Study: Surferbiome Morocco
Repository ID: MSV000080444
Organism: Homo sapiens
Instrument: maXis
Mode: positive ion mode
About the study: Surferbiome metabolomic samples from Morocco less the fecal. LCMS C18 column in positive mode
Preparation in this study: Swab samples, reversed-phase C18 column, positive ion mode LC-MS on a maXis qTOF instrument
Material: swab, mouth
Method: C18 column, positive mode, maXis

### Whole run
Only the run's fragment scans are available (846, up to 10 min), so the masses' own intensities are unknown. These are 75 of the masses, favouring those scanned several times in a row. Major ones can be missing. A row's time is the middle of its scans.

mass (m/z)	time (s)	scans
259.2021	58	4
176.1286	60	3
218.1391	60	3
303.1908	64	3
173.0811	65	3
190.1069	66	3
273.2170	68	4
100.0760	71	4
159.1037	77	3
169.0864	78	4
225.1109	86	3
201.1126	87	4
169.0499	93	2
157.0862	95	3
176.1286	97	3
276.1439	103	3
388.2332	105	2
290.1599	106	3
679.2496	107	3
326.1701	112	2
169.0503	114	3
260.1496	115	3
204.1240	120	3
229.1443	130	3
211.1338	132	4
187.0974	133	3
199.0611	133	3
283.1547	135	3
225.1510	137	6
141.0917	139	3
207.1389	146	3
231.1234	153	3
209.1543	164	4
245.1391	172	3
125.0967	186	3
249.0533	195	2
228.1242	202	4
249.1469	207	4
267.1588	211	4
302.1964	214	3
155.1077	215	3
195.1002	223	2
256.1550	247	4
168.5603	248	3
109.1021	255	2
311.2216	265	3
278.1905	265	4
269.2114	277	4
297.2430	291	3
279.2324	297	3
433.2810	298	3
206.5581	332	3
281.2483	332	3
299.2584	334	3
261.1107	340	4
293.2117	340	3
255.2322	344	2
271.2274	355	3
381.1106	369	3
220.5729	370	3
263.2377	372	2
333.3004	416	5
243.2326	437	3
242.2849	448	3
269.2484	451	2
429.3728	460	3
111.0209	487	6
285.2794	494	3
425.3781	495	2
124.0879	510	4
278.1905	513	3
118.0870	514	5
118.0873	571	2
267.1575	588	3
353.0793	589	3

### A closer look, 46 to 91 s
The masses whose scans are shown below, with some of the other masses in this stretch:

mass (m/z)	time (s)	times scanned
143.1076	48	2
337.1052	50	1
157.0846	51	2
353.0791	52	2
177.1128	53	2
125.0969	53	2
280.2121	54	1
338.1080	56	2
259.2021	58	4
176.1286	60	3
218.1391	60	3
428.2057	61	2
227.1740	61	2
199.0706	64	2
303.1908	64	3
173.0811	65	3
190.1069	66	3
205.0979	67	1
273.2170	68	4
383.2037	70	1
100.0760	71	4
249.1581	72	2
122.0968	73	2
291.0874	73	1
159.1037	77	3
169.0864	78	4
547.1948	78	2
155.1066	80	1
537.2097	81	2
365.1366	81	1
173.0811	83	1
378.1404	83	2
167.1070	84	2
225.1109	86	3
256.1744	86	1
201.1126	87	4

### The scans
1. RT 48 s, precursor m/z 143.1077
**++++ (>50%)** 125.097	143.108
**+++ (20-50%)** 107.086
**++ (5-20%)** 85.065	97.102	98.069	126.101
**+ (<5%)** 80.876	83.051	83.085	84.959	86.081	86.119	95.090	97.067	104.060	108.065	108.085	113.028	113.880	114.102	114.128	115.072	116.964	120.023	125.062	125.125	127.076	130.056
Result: C8H15O2+; most likely C8H14O2 as [M+H]+. No structure assigned.
Structure candidates for C8H14O2 [M+H]+, most likely first: CCCC1CCCC(=O)O1, p=20%; gamma-Octanolactone, CCCCC1CCC(=O)O1, p=12%; none of these, p=68%
Annotated peaks: 143.108: precursor; 125.097: C8H13O+; 107.086: C8H11+; 97.102: C7H13+; 97.067: C6H9O+; 85.065: C5H9O+; 83.051: C5H7O+

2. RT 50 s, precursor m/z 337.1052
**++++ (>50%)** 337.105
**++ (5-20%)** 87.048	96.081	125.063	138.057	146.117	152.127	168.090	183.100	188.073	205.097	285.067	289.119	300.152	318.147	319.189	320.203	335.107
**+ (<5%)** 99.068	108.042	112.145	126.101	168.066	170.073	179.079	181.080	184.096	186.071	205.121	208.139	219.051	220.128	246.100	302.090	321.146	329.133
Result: Composition C18H18NaO5+; not identified further. This ion alone may not settle the call.

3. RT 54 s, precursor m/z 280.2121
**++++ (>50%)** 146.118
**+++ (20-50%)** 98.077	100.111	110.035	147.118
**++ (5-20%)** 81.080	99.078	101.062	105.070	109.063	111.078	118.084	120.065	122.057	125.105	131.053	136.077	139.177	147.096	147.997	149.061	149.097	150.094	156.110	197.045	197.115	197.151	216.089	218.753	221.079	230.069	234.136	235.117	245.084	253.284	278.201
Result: Small ions: 120.065 C4H10NO3+, 100.111 C6H14N+. No confident formula. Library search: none.

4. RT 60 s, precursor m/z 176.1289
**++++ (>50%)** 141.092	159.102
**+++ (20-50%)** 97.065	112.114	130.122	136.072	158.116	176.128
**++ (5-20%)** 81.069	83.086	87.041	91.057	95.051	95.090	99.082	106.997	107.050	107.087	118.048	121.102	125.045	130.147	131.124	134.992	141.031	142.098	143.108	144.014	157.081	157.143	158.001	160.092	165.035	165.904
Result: Composition C8H18NO3+; not identified further.
Structure candidates, most likely first: 2-(2-hydroxypropylamino)pentanoic acid, CCCC(NCC(C)O)C(=O)O as [M+H]+, p=6%; 8-oxooctanoic acid, O=CCCCCCCC(=O)O as [M+NH4]+, p=4%; none of these, p=90%
Annotated peaks: 176.128: precursor; 159.102: C8H15O3+; 141.092: C8H13O2+; 130.122: C7H16NO+; 112.114: C7H14N+; 99.082: C6H11O+; 97.065: C6H9O+; 95.051: C6H7O+; 83.086: C6H11+; 81.069: C6H9+

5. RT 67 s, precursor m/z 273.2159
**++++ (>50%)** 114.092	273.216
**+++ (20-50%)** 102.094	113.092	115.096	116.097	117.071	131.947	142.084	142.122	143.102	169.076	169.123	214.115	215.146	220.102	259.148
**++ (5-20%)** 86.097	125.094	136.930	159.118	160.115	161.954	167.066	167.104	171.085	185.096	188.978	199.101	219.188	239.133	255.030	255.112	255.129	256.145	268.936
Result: Small ions: 86.097 C5H12N+. Often a marker: 86.097 (leucine or isoleucine immonium); isomers are possible. No confident formula. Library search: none.

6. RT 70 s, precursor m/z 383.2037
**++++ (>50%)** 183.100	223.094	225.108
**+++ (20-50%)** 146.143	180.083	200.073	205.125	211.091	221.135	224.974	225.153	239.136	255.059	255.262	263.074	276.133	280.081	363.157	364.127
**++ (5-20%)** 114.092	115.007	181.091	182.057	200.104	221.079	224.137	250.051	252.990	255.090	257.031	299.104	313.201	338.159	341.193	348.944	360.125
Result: Neutral losses: C2H2O to 341.193. Small ions: 146.143 C5H16N5+. No confident formula. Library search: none.

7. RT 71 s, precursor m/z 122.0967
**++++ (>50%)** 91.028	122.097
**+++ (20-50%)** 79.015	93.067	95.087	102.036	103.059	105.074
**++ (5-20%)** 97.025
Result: Ion formula probably C8H12N+. Some main peaks are unassigned, so the spectrum may be mixed.

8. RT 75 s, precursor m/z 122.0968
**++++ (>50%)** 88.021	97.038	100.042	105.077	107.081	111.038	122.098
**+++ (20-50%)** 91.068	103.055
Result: Ion formula probably C8H12N+. Some main peaks are unassigned, so the spectrum may be mixed.

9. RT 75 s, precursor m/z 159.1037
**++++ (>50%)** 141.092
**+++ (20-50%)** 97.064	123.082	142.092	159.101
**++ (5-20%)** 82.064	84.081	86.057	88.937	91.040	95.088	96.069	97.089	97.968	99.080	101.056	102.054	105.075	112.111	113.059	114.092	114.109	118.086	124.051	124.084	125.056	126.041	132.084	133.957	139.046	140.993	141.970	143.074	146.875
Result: Ion formula probably C8H15O3+.
Annotated peaks: 159.101: precursor; 141.092: C8H13O2+; 123.082: C8H11O+; 99.080: C6H11O+; 97.064: C6H9O+; 91.040: C3H7O3+

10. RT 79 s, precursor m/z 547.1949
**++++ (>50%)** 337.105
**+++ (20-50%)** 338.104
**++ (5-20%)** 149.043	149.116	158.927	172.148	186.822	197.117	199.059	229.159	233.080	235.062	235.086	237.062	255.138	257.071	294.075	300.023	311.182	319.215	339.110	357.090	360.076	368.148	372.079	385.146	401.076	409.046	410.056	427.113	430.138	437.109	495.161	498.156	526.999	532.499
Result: Candidate ion formulas, none certain: C26H31N2O11+ 0.09. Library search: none.

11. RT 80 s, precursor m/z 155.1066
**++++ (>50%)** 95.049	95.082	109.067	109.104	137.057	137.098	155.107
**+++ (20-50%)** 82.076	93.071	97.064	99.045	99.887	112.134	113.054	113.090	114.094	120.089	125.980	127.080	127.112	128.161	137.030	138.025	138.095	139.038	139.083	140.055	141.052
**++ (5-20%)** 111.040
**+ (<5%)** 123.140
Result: Ion formula probably C9H15O2+. Some main peaks are unassigned, so the spectrum may be mixed.

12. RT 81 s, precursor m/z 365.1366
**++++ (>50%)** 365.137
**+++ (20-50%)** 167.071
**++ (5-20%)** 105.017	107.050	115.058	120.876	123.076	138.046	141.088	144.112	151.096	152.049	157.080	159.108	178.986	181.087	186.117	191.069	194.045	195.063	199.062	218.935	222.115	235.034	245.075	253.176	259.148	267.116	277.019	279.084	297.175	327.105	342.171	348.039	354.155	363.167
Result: Ion formula probably C20H22NaO5+. This ion alone may not settle the call.

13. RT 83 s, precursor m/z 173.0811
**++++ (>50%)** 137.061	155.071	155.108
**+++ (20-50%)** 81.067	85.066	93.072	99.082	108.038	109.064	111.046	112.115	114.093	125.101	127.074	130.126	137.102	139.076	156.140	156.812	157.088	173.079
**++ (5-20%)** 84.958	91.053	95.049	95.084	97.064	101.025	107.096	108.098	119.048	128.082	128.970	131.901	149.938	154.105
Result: Ion formula probably C8H13O4+.

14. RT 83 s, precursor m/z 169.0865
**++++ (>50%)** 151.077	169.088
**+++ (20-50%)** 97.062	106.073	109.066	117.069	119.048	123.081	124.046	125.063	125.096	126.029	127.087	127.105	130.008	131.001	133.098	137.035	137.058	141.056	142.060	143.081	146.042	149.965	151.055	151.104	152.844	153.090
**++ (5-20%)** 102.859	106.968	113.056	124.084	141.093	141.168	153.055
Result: Ion formula probably C9H13O3+.

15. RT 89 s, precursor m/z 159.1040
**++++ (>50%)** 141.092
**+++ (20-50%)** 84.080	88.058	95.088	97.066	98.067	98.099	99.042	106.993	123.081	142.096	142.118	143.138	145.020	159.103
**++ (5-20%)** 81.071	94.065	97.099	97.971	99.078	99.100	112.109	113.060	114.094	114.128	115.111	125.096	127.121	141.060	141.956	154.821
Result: Neutral losses: CH2O2 + H2O to 95.088. Small ions: 114.094 C6H12NO+, 98.099 C6H12N+. No confident formula. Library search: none.

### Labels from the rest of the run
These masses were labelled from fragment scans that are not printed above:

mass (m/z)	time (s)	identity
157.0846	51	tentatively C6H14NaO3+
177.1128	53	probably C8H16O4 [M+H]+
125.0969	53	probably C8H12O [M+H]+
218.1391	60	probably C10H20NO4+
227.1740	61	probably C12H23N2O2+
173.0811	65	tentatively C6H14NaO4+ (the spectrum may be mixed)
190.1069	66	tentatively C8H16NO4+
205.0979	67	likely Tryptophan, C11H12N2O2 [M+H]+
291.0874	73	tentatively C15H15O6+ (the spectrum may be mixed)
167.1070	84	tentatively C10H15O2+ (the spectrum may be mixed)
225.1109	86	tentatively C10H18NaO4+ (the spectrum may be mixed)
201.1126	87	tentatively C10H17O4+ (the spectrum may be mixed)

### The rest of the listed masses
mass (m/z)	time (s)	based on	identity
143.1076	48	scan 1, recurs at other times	probably C8H14O2 [M+H]+ (perhaps background, or a peak's tail)
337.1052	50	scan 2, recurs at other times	probably C18H18NaO5+ (perhaps background, or a peak's tail)
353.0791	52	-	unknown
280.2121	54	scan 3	unknown
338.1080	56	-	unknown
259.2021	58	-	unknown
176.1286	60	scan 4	C8H18NO3+
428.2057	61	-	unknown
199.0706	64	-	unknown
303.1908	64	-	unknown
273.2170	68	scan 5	unknown
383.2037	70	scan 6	unknown
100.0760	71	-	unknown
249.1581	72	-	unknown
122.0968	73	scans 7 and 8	tentatively C8H12N+ (the spectrum may be mixed)
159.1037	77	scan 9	tentatively C8H15O3+
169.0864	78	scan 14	tentatively C9H13O3+
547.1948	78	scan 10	unknown
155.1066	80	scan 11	tentatively C9H15O2+ (the spectrum may be mixed)
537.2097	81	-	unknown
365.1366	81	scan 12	tentatively C20H22NaO5+
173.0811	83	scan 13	tentatively C8H13O4+
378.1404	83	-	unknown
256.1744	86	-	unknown